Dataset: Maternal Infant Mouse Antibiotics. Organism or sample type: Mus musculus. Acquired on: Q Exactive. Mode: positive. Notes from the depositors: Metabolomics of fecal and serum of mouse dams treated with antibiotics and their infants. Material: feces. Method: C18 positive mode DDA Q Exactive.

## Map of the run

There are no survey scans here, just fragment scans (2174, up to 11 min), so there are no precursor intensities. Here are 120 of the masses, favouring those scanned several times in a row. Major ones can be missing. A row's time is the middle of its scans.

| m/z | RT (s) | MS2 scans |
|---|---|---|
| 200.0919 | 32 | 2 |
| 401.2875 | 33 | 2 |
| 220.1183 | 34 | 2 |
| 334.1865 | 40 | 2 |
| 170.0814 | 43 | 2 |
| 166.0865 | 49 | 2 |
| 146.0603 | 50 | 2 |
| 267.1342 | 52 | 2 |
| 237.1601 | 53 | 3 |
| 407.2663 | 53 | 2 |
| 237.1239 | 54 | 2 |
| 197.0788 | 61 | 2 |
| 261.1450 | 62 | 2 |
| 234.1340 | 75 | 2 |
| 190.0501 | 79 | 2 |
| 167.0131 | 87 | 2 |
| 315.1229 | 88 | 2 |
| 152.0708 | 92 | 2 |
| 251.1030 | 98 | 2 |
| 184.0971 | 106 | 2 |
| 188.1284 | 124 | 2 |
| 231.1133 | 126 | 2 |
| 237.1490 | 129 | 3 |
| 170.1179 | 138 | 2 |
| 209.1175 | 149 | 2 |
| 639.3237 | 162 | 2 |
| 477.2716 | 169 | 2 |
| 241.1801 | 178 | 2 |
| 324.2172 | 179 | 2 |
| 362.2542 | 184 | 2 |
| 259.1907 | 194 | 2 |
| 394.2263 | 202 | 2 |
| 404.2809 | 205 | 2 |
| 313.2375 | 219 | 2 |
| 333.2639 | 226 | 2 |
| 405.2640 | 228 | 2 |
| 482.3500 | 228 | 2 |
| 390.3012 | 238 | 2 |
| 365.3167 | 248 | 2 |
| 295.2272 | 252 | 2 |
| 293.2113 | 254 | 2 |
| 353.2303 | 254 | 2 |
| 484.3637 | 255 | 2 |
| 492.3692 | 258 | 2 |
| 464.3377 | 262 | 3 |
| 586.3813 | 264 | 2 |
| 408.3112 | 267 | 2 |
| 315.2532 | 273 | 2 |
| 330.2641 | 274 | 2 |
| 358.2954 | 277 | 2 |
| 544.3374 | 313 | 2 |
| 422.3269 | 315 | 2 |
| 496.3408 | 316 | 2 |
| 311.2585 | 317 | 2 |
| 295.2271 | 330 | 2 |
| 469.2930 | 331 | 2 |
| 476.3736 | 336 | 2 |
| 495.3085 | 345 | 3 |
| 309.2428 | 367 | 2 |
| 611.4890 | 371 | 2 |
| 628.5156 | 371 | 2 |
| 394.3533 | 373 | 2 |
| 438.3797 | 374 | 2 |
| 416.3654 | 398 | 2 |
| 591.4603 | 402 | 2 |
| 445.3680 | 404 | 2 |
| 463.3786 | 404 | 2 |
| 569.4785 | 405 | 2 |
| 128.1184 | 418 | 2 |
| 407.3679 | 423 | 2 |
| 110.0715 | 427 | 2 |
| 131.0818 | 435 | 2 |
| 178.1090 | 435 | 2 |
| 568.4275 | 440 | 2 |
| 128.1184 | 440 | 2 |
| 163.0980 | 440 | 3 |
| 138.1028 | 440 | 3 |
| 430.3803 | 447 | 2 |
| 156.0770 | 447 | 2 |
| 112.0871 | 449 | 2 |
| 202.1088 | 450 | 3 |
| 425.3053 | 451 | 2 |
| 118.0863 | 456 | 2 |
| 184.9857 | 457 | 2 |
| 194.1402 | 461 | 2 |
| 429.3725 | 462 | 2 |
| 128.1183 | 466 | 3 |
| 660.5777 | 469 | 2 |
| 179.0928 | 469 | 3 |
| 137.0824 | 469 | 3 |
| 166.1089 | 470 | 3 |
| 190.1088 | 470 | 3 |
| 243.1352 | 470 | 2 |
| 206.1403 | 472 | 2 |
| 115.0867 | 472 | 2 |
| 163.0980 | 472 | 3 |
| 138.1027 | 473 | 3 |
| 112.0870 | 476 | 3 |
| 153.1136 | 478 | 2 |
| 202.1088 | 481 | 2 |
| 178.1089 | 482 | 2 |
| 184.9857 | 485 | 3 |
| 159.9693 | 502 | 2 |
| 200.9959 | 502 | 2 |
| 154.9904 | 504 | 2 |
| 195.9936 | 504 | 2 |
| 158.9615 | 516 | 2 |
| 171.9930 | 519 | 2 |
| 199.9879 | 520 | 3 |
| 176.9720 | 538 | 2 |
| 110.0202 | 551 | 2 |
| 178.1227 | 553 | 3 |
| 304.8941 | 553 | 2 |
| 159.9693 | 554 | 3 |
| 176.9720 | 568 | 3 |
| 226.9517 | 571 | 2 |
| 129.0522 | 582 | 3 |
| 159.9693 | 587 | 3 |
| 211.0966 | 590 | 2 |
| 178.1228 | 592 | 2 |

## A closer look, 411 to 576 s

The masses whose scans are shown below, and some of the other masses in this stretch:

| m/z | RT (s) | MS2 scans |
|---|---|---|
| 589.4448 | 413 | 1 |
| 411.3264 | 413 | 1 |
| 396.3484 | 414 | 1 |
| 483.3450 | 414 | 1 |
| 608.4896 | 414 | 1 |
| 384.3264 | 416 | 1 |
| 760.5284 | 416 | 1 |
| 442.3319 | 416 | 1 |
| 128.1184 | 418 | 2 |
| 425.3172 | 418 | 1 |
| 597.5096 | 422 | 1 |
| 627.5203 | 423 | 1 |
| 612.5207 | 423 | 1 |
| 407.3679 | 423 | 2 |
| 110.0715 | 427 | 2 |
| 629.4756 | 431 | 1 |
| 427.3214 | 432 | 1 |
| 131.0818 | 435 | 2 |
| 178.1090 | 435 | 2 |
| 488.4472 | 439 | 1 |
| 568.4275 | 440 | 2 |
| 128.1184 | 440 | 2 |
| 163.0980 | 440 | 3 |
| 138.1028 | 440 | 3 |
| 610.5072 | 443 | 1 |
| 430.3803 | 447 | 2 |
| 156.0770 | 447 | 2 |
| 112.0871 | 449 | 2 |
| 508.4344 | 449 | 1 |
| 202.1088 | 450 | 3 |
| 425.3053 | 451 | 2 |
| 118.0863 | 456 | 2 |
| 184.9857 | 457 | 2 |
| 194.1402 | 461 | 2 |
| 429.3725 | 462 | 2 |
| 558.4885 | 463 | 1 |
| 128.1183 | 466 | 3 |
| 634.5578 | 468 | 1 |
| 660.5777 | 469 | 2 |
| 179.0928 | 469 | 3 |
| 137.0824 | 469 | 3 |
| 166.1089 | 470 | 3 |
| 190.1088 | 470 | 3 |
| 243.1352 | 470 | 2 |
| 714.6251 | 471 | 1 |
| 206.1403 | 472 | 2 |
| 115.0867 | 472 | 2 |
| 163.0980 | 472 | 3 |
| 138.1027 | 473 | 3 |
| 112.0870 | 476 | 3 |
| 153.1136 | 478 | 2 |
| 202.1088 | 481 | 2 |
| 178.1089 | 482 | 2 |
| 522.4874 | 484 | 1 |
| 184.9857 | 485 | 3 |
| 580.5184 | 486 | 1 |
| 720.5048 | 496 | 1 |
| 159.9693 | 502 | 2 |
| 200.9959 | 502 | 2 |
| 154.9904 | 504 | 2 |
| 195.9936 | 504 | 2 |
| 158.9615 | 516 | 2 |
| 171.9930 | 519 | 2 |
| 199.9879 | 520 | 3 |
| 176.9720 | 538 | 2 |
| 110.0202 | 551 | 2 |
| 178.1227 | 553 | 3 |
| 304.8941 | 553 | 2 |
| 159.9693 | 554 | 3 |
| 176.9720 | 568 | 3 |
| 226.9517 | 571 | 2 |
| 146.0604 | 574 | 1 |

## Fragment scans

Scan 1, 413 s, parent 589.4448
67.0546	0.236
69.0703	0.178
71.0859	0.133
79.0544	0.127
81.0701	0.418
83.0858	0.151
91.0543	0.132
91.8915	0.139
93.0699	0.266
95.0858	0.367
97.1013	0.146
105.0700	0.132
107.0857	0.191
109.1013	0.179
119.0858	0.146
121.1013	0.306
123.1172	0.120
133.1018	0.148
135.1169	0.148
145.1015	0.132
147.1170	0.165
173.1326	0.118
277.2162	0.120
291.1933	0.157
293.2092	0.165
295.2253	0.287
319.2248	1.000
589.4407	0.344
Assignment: Low-mass fragments fit 173.1326 C13H17+, 147.1170 C11H15+, 145.1015 C11H13+, 123.1172 C9H15+, 119.0858 C9H11+, 109.1013 C8H13+, 107.0857 C8H11+, 105.0700 C8H9+, 97.1013 C7H13+, 95.0858 C7H11+, 93.0699 C7H9+, 91.0543 C7H7+, 83.0858 C6H11+, 81.0701 C6H9+, 79.0544 C6H7+, 71.0859 C5H11+, 69.0703 C5H9+, 67.0546 C5H7+. Formula candidates: C34H62NaO6+, score 0.11. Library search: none.

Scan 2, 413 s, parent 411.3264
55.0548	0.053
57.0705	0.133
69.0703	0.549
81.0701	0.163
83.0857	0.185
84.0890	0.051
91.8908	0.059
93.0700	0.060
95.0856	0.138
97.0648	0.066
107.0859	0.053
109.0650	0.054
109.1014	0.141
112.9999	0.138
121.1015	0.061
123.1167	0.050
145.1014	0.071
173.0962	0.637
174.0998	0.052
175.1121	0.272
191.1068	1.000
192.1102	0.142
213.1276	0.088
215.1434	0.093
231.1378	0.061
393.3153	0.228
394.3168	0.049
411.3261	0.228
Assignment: Likely formula C28H42O2 ([M+H]+, ion C28H43O2+). (p = 0.86).
Chance of each structure: CC(C)C(C)C=CC(C)C1CCC2C3=C(CCC21C)C1(C)CCC(O)CC1=CC3=O as [M+H]+ 44%; Ergosterol peroxide, CC(C)C(C)C=CC(C)C1CCC2C1(C)CCC1C23C=CC2(CC(O)CCC12C)OO3 as [M+H-H2O]+ 4%; not listed 52%
Peaks: 55.0548 C4H7+; 57.0705 C4H9+; 69.0703 C5H9+; 81.0701 C6H9+; 83.0857 C6H11+; 93.0700 C7H9+; 95.0856 C7H11+; 97.0648 C6H9O+; 107.0859 C8H11+; 109.0650 C7H9O+; 109.1014 C8H13+; 123.1167 C9H15+; 145.1014 C11H13+; 173.0962 C12H13O+; 175.1121 C12H15O+; 191.1068 C12H15O2+; 213.1276 C15H17O+ (C13H26O lost); 215.1434 C15H19O+ (C13H24O lost); 231.1378 C15H19O2+ (C13H24 lost); 393.3153 C28H41O+ (H2O lost); 411.3261 precursor

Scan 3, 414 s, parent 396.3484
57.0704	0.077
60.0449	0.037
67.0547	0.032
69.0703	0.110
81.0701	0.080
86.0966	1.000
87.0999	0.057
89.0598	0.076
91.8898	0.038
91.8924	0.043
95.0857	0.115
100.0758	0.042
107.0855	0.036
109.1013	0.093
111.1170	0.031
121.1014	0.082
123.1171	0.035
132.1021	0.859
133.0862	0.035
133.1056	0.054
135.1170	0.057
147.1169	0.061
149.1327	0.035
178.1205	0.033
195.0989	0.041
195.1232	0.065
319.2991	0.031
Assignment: Likely formula C24H45NO3 ([M+H]+, ion C24H46NO3+). (p = 0.92).
Peaks: 57.0704 C4H9+; 69.0703 C5H9+; 81.0701 C6H9+; 86.0966 C5H12N+; 95.0857 C7H11+; 100.0758 C5H10NO+; 109.1013 C8H13+; 132.1021 C6H14NO2+; 147.1169 C11H15+

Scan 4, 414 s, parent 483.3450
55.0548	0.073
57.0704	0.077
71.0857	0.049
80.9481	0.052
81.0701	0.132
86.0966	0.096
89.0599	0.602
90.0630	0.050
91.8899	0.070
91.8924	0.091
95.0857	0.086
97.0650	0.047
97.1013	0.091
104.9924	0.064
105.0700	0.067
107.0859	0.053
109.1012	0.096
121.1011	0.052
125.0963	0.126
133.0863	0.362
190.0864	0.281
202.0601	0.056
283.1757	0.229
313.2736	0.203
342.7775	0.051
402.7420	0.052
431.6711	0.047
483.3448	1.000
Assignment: Low-mass fragments fit 125.0963 C8H13O+, 109.1012 C8H13+, 107.0859 C8H11+, 105.0700 C8H9+, 97.1013 C7H13+, 97.0650 C6H9O+, 95.0857 C7H11+, 89.0599 C4H9O2+, 86.0966 C5H12N+, 81.0701 C6H9+, 71.0857 C5H11+, 57.0704 C4H9+. Often a marker: 89.0599 (polyethylene glycol unit), 86.0966 (leucine or isoleucine immonium); isomers are possible. Formula: undetermined. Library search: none.

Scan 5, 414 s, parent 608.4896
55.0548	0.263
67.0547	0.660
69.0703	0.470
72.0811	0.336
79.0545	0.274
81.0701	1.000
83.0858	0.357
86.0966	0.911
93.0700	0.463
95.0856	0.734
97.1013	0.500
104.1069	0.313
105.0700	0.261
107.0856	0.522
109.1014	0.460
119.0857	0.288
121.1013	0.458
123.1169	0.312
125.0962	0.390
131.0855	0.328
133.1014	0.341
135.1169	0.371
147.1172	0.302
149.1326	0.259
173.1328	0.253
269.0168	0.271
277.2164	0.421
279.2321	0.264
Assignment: Level 4: C36H66NO6+.
Peaks: 55.0548 C4H7+; 67.0547 C5H7+; 69.0703 C5H9+; 79.0545 C6H7+; 81.0701 C6H9+; 83.0858 C6H11+; 93.0700 C7H9+; 95.0856 C7H11+; 97.1013 C7H13+; 105.0700 C8H9+; 107.0856 C8H11+; 109.1014 C8H13+; 119.0857 C9H11+; 123.1169 C9H15+; 125.0962 C8H13O+; 131.0855 C10H11+; 147.1172 C11H15+; 149.1326 C11H17+; 173.1328 C13H17+; 277.2164 C18H29O2+; 279.2321 C18H31O2+

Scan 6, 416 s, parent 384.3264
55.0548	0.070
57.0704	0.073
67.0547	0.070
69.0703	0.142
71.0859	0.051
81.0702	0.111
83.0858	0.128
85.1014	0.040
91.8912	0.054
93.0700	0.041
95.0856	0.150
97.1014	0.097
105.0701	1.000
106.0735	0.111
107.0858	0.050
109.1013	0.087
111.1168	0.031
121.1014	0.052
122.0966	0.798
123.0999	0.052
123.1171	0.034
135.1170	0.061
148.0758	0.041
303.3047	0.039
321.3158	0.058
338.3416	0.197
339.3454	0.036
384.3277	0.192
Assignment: [M+H]+ of C26H41NO. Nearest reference: FA 18:2 amide of phenethylamine; the fit is partial.
Peaks: 81.0702 C6H9+; 83.0858 C6H11+; 93.0700 C7H9+; 95.0856 C7H11+; 97.1014 C7H13+; 105.0701 C8H9+; 107.0858 C8H11+; 109.1013 C8H13+; 111.1168 C8H15+; 122.0966 C8H12N+; 123.1171 C9H15+; 148.0758 C9H10NO+; 384.3277 precursor

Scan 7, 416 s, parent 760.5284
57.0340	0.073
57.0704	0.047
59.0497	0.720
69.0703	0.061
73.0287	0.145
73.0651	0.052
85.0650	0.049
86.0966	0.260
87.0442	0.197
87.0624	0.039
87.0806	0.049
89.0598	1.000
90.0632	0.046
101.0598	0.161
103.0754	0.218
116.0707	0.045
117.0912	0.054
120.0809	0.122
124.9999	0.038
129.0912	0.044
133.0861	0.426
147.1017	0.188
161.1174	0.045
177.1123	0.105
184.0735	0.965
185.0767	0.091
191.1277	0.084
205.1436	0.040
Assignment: Lipid: PC O-36:8 (C44H74NO7P, [M+H]+).
Peaks: 57.0340 C3H5O+; 57.0704 C4H9+; 59.0497 C3H7O+; 69.0703 C5H9+; 73.0287 C3H5O2+; 73.0651 C4H9O+; 85.0650 C5H9O+; 86.0966 C5H12N+; 87.0442 C4H7O2+; 87.0806 C5H11O+; 101.0598 C5H9O2+; 103.0754 C5H11O2+; 116.0707 C5H10NO2+; 117.0912 C6H13O2+; 120.0809 C8H10N+; 129.0912 C7H13O2+; 147.1017 C7H15O3+; 161.1174 C8H17O3+; 184.0735 C5H15NO4P+; 191.1277 C9H19O4+; 205.1436 C10H21O4+

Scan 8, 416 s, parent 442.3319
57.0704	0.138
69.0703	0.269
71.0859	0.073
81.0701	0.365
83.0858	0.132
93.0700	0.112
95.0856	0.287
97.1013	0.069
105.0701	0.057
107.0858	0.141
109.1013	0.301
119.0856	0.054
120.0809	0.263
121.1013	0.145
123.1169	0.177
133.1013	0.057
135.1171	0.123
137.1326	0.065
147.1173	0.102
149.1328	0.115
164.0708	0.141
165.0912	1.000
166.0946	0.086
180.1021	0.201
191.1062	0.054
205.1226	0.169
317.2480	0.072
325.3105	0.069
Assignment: Likely formula C28H43NO3 ([M+H]+, ion C28H44NO3+). (p = 0.93). Likely class: Carboxylic acids and derivatives.
Peaks: 57.0704 C4H9+; 69.0703 C5H9+; 71.0859 C5H11+; 81.0701 C6H9+; 83.0858 C6H11+; 93.0700 C7H9+; 95.0856 C7H11+; 97.1013 C7H13+; 105.0701 C8H9+; 107.0858 C8H11+; 109.1013 C8H13+; 119.0856 C9H11+; 120.0809 C8H10N+; 123.1169 C9H15+; 137.1326 C10H17+; 147.1173 C11H15+; 149.1328 C11H17+; 164.0708 C9H10NO2+; 165.0912 C10H13O2+; 180.1021 C10H14NO2+; 191.1062 C12H15O2+; 205.1226 C13H17O2+; 317.2480 C21H33O2+ (C7H11NO lost)

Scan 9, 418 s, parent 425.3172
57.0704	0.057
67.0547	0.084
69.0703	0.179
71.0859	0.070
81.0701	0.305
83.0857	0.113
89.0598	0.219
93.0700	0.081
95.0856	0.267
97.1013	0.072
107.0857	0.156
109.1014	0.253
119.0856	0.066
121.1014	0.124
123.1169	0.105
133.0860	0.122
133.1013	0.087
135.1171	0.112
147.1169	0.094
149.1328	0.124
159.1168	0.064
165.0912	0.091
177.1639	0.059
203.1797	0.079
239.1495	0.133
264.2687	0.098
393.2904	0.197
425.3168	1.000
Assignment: Mass differences fit CH4O to 393.2904. Low-mass fragments fit 165.0912 C10H13O2+, 159.1168 C12H15+, 149.1328 C11H17+, 147.1169 C11H15+, 123.1169 C9H15+, 119.0856 C9H11+, 109.1014 C8H13+, 107.0857 C8H11+, 97.1013 C7H13+, 95.0856 C7H11+, 93.0700 C7H9+, 89.0598 C4H9O2+, 83.0857 C6H11+, 81.0701 C6H9+, 71.0859 C5H11+, 69.0703 C5H9+, 67.0547 C5H7+, 57.0704 C4H9+. Often a marker: 89.0598 (polyethylene glycol unit); isomers are possible. Formula: undetermined. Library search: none.

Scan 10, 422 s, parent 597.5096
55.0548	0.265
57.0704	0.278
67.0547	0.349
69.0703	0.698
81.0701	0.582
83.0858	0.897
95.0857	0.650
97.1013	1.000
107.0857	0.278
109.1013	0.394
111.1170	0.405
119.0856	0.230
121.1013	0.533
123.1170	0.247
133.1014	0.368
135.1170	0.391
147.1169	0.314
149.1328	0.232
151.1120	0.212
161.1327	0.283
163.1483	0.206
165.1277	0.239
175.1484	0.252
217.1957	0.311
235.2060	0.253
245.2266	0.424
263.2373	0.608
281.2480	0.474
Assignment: Ion formula C36H69O6+; adduct and structure open. (p = 0.99).
Peaks: 55.0548 C4H7+; 57.0704 C4H9+; 67.0547 C5H7+; 69.0703 C5H9+; 81.0701 C6H9+; 83.0858 C6H11+; 95.0857 C7H11+; 97.1013 C7H13+; 107.0857 C8H11+; 109.1013 C8H13+; 111.1170 C8H15+; 119.0856 C9H11+; 123.1170 C9H15+; 147.1169 C11H15+; 149.1328 C11H17+; 151.1120 C10H15O+; 161.1327 C12H17+; 163.1483 C12H19+; 165.1277 C11H17O+; 175.1484 C13H19+; 217.1957 C16H25+; 235.2060 C16H27O+; 245.2266 C18H29+; 263.2373 C18H31O+; 281.2480 C18H33O2+

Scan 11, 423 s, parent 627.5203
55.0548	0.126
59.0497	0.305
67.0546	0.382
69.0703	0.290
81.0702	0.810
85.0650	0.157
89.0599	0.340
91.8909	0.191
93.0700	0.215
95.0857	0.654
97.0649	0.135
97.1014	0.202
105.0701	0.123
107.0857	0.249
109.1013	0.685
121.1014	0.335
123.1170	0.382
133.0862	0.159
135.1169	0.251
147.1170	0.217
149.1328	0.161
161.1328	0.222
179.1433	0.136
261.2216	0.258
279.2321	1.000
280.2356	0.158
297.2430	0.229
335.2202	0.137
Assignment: Low-mass fragments fit 161.1328 C12H17+, 149.1328 C11H17+, 147.1170 C11H15+, 123.1170 C9H15+, 109.1013 C8H13+, 107.0857 C8H11+, 105.0701 C8H9+, 97.1014 C7H13+, 97.0649 C6H9O+, 95.0857 C7H11+, 93.0700 C7H9+, 89.0599 C4H9O2+, 85.0650 C5H9O+, 81.0702 C6H9+, 69.0703 C5H9+, 67.0546 C5H7+, 59.0497 C3H7O+, 55.0548 C4H7+. Often a marker: 89.0599 (polyethylene glycol unit); isomers are possible. Formula: undetermined. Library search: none.

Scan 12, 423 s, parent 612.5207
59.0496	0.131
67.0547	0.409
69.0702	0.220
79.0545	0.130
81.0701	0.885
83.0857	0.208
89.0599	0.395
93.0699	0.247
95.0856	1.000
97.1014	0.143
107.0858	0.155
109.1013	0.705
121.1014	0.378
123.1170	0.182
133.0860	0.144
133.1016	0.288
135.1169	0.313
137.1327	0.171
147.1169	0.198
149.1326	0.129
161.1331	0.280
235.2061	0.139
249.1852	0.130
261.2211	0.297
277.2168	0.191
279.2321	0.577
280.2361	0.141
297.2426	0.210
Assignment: Tentative composition C36H70NO6+.
Peaks: 59.0496 C3H7O+; 67.0547 C5H7+; 69.0702 C5H9+; 79.0545 C6H7+; 81.0701 C6H9+; 83.0857 C6H11+; 93.0699 C7H9+; 95.0856 C7H11+; 97.1014 C7H13+; 107.0858 C8H11+; 109.1013 C8H13+; 123.1170 C9H15+; 137.1327 C10H17+; 147.1169 C11H15+; 149.1326 C11H17+; 161.1331 C12H17+; 235.2061 C16H27O+; 249.1852 C16H25O2+; 261.2211 C18H29O+; 277.2168 C18H29O2+; 279.2321 C18H31O2+; 297.2426 C18H33O3+

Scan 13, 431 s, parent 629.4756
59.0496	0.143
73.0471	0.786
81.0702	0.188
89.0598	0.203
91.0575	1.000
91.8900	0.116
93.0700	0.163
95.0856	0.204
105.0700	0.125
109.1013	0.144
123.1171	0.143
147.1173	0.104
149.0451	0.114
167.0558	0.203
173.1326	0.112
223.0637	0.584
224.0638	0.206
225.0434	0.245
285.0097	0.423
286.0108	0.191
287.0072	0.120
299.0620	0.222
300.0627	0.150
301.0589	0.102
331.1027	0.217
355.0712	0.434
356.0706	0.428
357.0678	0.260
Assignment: Ion formula C37H66NaO6+; adduct and structure open. Another ion of the same compound would help confirm this. Much of the strong signal is not assigned to this ion.

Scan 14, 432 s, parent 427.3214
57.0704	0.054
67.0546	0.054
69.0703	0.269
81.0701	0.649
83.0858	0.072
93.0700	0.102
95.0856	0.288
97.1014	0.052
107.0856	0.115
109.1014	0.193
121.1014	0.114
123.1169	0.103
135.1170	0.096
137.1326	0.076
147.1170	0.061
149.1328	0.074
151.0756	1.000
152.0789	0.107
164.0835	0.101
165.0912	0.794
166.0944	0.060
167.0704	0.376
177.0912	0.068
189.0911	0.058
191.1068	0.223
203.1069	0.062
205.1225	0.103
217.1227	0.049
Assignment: Ion formula C28H43O3+; adduct and structure open. (p = 0.99).
Chance of each structure for C28H42O3 [M+H]+: CC(C)=CCCC(C)=CCCC(C)=CCCC(C)(O)CCC1=CC(=O)C(C)=C(C)C1=O 11%; 13'-Hydroxy-gamma-tocotrienol, CC(=CCCC(C)=CCCC(C)=CCCC1(C)CCc2cc(O)c(C)c(C)c2O1)CO 8%; CC(C)=CCCC(C)=CCCC(C)=CCCC1(C)CC(O)c2cc(O)c(C)c(C)c2O1 4%; CC(C)=CCCC(C)=CCCC(C)=CCCC1(C)CCc2c(C)c(OO)cc(C)c2O1 4%; not listed 73%
Peaks: 57.0704 C4H9+; 67.0546 C5H7+; 69.0703 C5H9+; 81.0701 C6H9+; 83.0858 C6H11+; 93.0700 C7H9+; 95.0856 C7H11+; 97.1014 C7H13+; 107.0856 C8H11+; 109.1014 C8H13+; 123.1169 C9H15+; 137.1326 C10H17+; 147.1170 C11H15+; 149.1328 C11H17+; 151.0756 C9H11O2+; 164.0835 C10H12O2+•; 165.0912 C10H13O2+; 167.0704 C9H11O3+; 177.0912 C11H13O2+; 189.0911 C12H13O2+; 191.1068 C12H15O2+; 203.1069 C13H15O2+; 205.1225 C13H17O2+; 217.1227 C14H17O2+

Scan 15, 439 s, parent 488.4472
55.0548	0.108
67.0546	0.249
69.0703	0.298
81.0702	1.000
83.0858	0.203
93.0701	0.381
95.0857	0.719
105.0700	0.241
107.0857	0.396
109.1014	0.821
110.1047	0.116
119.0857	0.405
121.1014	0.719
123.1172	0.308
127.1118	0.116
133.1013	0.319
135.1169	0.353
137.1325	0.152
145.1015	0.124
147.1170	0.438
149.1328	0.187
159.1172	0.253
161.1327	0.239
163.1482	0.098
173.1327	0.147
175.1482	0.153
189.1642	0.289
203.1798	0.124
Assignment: Likely formula C32H54O2 ([M+NH4]+, ion C32H58NO2+). (p = 0.88).
Peaks: 55.0548 C4H7+; 67.0546 C5H7+; 69.0703 C5H9+; 81.0702 C6H9+; 83.0858 C6H11+; 93.0701 C7H9+; 95.0857 C7H11+; 105.0700 C8H9+; 107.0857 C8H11+; 109.1014 C8H13+; 119.0857 C9H11+; 123.1172 C9H15+; 127.1118 C8H15O+; 137.1325 C10H17+; 145.1015 C11H13+; 147.1170 C11H15+; 149.1328 C11H17+; 159.1172 C12H15+; 161.1327 C12H17+; 163.1482 C12H19+; 173.1327 C13H17+; 175.1482 C13H19+; 189.1642 C14H21+; 203.1798 C15H23+

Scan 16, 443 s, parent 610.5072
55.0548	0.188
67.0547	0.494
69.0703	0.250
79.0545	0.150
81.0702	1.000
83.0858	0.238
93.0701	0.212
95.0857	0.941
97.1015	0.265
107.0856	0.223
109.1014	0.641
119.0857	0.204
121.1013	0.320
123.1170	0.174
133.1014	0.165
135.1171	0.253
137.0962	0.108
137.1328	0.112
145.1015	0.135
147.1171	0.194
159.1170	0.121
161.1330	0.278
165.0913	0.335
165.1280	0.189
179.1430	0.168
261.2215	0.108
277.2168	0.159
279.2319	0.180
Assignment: Tentatively the lipid FA 36:4;O4 (C36H64O6, [M+NH4]+). (p = 0.50).
Peaks: 55.0548 C4H7+; 67.0547 C5H7+; 69.0703 C5H9+; 79.0545 C6H7+; 81.0702 C6H9+; 83.0858 C6H11+; 93.0701 C7H9+; 95.0857 C7H11+; 97.1015 C7H13+; 107.0856 C8H11+; 109.1014 C8H13+; 119.0857 C9H11+; 123.1170 C9H15+; 137.0962 C9H13O+; 137.1328 C10H17+; 145.1015 C11H13+; 147.1171 C11H15+; 159.1170 C12H15+; 161.1330 C12H17+; 165.0913 C10H13O2+; 165.1280 C11H17O+; 179.1430 C12H19O+; 261.2215 C18H29O+; 277.2168 C18H29O2+; 279.2319 C18H31O2+

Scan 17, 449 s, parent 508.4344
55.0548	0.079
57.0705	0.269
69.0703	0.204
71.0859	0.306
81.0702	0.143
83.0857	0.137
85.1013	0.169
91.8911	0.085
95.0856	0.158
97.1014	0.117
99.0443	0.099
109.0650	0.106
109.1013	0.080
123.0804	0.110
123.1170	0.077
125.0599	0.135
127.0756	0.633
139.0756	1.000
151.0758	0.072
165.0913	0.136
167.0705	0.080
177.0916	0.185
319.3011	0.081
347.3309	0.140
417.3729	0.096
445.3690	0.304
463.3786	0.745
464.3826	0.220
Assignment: Ion formula C31H58NO4+; adduct and structure open. (p = 0.98).
Peaks: 55.0548 C4H7+; 57.0705 C4H9+; 69.0703 C5H9+; 71.0859 C5H11+; 81.0702 C6H9+; 83.0857 C6H11+; 85.1013 C6H13+; 95.0856 C7H11+; 97.1014 C7H13+; 99.0443 C5H7O2+; 109.0650 C7H9O+; 109.1013 C8H13+; 123.0804 C8H11O+; 123.1170 C9H15+; 125.0599 C7H9O2+; 127.0756 C7H11O2+; 139.0756 C8H11O2+; 151.0758 C9H11O2+; 165.0913 C10H13O2+; 167.0705 C9H11O3+; 177.0916 C11H13O2+; 347.3309 C24H43O+ (C7H15NO3 lost); 417.3729 C28H49O2+ (C3H9NO2 lost); 445.3690 C29H49O3+; 463.3786 C29H51O4+ (C2H7N lost)

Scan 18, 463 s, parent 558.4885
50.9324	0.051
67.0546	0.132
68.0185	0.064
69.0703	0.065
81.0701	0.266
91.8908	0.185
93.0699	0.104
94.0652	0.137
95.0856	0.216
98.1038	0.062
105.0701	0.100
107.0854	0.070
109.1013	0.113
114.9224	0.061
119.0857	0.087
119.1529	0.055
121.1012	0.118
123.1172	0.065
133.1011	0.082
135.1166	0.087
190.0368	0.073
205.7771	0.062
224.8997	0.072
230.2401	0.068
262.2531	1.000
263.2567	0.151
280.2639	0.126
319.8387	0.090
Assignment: Ion formula C36H64NO3+; adduct and structure open. (p = 0.99).
Peaks: 67.0546 C5H7+; 69.0703 C5H9+; 81.0701 C6H9+; 93.0699 C7H9+; 94.0652 C6H8N+; 95.0856 C7H11+; 105.0701 C8H9+; 107.0854 C8H11+; 109.1013 C8H13+; 119.0857 C9H11+; 123.1172 C9H15+; 262.2531 C18H32N+; 280.2639 C18H34NO+

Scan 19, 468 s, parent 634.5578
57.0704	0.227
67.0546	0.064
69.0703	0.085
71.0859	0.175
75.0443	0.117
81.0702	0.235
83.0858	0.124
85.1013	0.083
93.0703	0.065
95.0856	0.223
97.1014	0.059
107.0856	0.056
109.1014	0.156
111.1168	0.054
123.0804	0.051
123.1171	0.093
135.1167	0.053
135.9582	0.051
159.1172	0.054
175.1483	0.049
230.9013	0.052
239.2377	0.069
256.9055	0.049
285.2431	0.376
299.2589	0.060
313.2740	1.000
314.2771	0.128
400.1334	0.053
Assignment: Low-mass fragments fit 159.1172 C12H15+, 123.1171 C9H15+, 123.0804 C8H11O+, 111.1168 C8H15+, 109.1014 C8H13+, 107.0856 C8H11+, 97.1014 C7H13+, 95.0856 C7H11+, 93.0703 C7H9+, 85.1013 C6H13+, 83.0858 C6H11+, 81.0702 C6H9+, 75.0443 C3H7O2+, 71.0859 C5H11+, 69.0703 C5H9+, 67.0546 C5H7+, 57.0704 C4H9+. Formula: undetermined. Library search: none.

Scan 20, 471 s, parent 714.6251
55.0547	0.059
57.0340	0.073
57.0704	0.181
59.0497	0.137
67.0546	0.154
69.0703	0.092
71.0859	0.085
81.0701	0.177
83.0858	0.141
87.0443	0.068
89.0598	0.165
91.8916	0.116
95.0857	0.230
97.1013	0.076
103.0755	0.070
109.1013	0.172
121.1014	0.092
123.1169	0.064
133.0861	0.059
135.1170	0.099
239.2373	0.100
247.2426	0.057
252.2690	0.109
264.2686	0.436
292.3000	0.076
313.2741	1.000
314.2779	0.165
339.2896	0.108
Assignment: Tentative composition C42H84NO7+. (p = 0.52).
Peaks: 55.0547 C4H7+; 57.0340 C3H5O+; 57.0704 C4H9+; 59.0497 C3H7O+; 67.0546 C5H7+; 69.0703 C5H9+; 71.0859 C5H11+; 81.0701 C6H9+; 83.0858 C6H11+; 87.0443 C4H7O2+; 95.0857 C7H11+; 97.1013 C7H13+; 103.0755 C5H11O2+; 109.1013 C8H13+; 123.1169 C9H15+; 239.2373 C16H31O+; 247.2426 C18H31+; 252.2690 C17H34N+; 264.2686 C18H34N+; 292.3000 C20H38N+; 313.2741 C19H37O3+; 339.2896 C21H39O3+

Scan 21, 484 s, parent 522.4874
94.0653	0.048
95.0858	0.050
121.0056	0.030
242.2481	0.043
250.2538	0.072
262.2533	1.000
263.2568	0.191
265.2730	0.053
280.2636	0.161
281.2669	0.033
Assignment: Tentatively the lipid Cer 33:2;O2 (C33H63NO3, [M+H]+). (p = 0.64).
Peaks: 94.0653 C6H8N+; 95.0858 C7H11+; 242.2481 C15H32NO+; 250.2538 C17H32N+; 262.2533 C18H32N+; 280.2636 C18H34NO+

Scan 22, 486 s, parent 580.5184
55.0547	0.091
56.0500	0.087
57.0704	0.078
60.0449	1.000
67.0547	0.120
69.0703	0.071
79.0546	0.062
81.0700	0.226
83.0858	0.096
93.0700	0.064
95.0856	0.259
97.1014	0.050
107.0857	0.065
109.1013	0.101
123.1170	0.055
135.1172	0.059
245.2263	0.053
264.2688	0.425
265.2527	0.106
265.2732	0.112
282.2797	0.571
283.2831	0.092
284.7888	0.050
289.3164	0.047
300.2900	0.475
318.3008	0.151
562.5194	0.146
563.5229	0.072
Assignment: Low-mass fragments fit 123.1170 C9H15+, 109.1013 C8H13+, 107.0857 C8H11+, 95.0856 C7H11+, 93.0700 C7H9+, 83.0858 C6H11+, 81.0700 C6H9+, 79.0546 C6H7+, 69.0703 C5H9+, 67.0547 C5H7+, 60.0449 C2H6NO+, 57.0704 C4H9+, 56.0500 C3H6N+, 55.0547 C4H7+. Formula: undetermined. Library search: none.

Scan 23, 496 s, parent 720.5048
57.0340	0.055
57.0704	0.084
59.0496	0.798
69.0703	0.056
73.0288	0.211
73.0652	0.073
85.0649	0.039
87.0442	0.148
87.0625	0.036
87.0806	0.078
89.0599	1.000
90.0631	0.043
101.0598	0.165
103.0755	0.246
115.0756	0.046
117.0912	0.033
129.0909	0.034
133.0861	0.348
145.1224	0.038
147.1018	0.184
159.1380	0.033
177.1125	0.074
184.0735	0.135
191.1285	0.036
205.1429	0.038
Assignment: Formula candidates: C41H70NO9+, score 0.84. The first would be C41H69NO9 as [M+H]+. Under C41H70NO9+: fragments: 147.1018 C7H15O3+, 115.0756 C6H11O2+, 103.0755 C5H11O2+, 101.0598 C5H9O2+, 87.0806 C5H11O+, 87.0442 C4H7O2+, 73.0652 C4H9O+, 73.0288 C3H5O2+, 69.0703 C5H9+, 59.0496 C3H7O+, 57.0704 C4H9+, 57.0340 C3H5O+. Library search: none.

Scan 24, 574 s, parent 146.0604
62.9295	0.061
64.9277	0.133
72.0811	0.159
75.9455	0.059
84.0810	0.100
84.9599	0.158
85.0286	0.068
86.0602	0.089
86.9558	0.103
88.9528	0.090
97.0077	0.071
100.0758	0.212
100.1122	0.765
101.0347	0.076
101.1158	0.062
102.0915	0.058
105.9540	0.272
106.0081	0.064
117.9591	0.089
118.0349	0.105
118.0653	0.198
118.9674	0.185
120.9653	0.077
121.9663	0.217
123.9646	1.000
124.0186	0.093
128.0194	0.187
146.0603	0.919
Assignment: Tentative composition C9H8NO+. This spectrum alone may not be enough to confirm it. Much of the strong signal is not assigned to this ion.

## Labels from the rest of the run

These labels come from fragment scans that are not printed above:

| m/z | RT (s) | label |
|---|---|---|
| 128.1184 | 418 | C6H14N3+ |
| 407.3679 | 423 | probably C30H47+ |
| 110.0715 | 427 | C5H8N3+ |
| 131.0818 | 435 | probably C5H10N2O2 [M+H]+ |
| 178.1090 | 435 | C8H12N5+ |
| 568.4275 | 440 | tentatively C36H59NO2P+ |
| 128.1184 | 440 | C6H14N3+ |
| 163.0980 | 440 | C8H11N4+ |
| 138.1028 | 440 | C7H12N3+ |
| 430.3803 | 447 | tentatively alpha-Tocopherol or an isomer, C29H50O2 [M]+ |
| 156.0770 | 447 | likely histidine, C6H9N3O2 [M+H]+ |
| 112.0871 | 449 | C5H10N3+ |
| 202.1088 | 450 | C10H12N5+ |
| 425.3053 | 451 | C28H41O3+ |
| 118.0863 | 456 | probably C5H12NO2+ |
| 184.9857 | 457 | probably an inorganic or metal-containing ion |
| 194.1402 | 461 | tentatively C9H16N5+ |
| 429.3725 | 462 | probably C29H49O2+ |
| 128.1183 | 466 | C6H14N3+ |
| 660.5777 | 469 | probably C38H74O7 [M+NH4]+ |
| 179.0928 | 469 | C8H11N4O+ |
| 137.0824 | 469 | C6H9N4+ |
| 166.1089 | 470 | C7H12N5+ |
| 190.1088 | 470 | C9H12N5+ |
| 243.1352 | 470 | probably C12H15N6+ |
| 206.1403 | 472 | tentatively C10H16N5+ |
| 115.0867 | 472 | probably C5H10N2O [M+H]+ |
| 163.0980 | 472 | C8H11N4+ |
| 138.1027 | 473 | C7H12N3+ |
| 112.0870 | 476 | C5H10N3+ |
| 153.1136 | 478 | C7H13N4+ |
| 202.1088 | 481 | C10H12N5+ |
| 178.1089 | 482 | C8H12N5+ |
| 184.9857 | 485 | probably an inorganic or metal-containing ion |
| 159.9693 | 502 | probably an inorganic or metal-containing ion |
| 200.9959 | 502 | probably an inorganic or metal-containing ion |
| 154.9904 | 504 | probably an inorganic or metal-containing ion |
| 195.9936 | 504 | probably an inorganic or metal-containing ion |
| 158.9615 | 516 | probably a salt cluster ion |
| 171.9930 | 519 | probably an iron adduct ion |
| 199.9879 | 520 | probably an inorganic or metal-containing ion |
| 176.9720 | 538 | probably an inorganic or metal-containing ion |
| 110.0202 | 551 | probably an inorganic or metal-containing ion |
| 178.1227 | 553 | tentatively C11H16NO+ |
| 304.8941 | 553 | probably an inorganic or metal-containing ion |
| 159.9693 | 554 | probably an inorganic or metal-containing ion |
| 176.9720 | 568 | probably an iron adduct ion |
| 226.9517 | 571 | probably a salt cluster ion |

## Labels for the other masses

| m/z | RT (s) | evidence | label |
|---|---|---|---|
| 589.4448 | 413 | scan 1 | unknown |
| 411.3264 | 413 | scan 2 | probably C28H42O2 [M+H]+ |
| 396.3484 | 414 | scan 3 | probably C24H45NO3 [M+H]+ |
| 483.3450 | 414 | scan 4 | unknown |
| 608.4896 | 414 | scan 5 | C36H66NO6+ |
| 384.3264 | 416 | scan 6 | tentatively FA 18:2 amide of phenethylamine or an isomer, C26H41NO [M+H]+ |
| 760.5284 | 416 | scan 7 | PC O-36:8, C44H74NO7P [M+H]+ |
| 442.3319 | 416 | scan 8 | probably C28H43NO3 [M+H]+ |
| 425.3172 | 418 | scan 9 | unknown |
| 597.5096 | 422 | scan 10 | C36H69O6+ |
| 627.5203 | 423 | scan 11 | unknown |
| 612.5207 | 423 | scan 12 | tentatively C36H70NO6+ |
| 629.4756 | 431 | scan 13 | probably C37H66NaO6+ (the spectrum may be mixed) |
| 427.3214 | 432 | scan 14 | C28H43O3+ |
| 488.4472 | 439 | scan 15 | probably C32H54O2 [M+NH4]+ |
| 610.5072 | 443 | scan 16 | tentatively FA 36:4;O4, C36H64O6 [M+NH4]+ |
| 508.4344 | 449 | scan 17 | C31H58NO4+ |
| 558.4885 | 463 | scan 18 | C36H64NO3+ |
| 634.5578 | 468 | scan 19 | unknown |
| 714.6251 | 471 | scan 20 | tentatively C42H84NO7+ |
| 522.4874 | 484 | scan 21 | tentatively Cer 33:2;O2, C33H63NO3 [M+H]+ |
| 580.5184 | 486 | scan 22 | unknown |
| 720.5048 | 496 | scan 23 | unknown |
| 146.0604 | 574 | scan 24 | tentatively C9H8NO+ (the spectrum may be mixed) |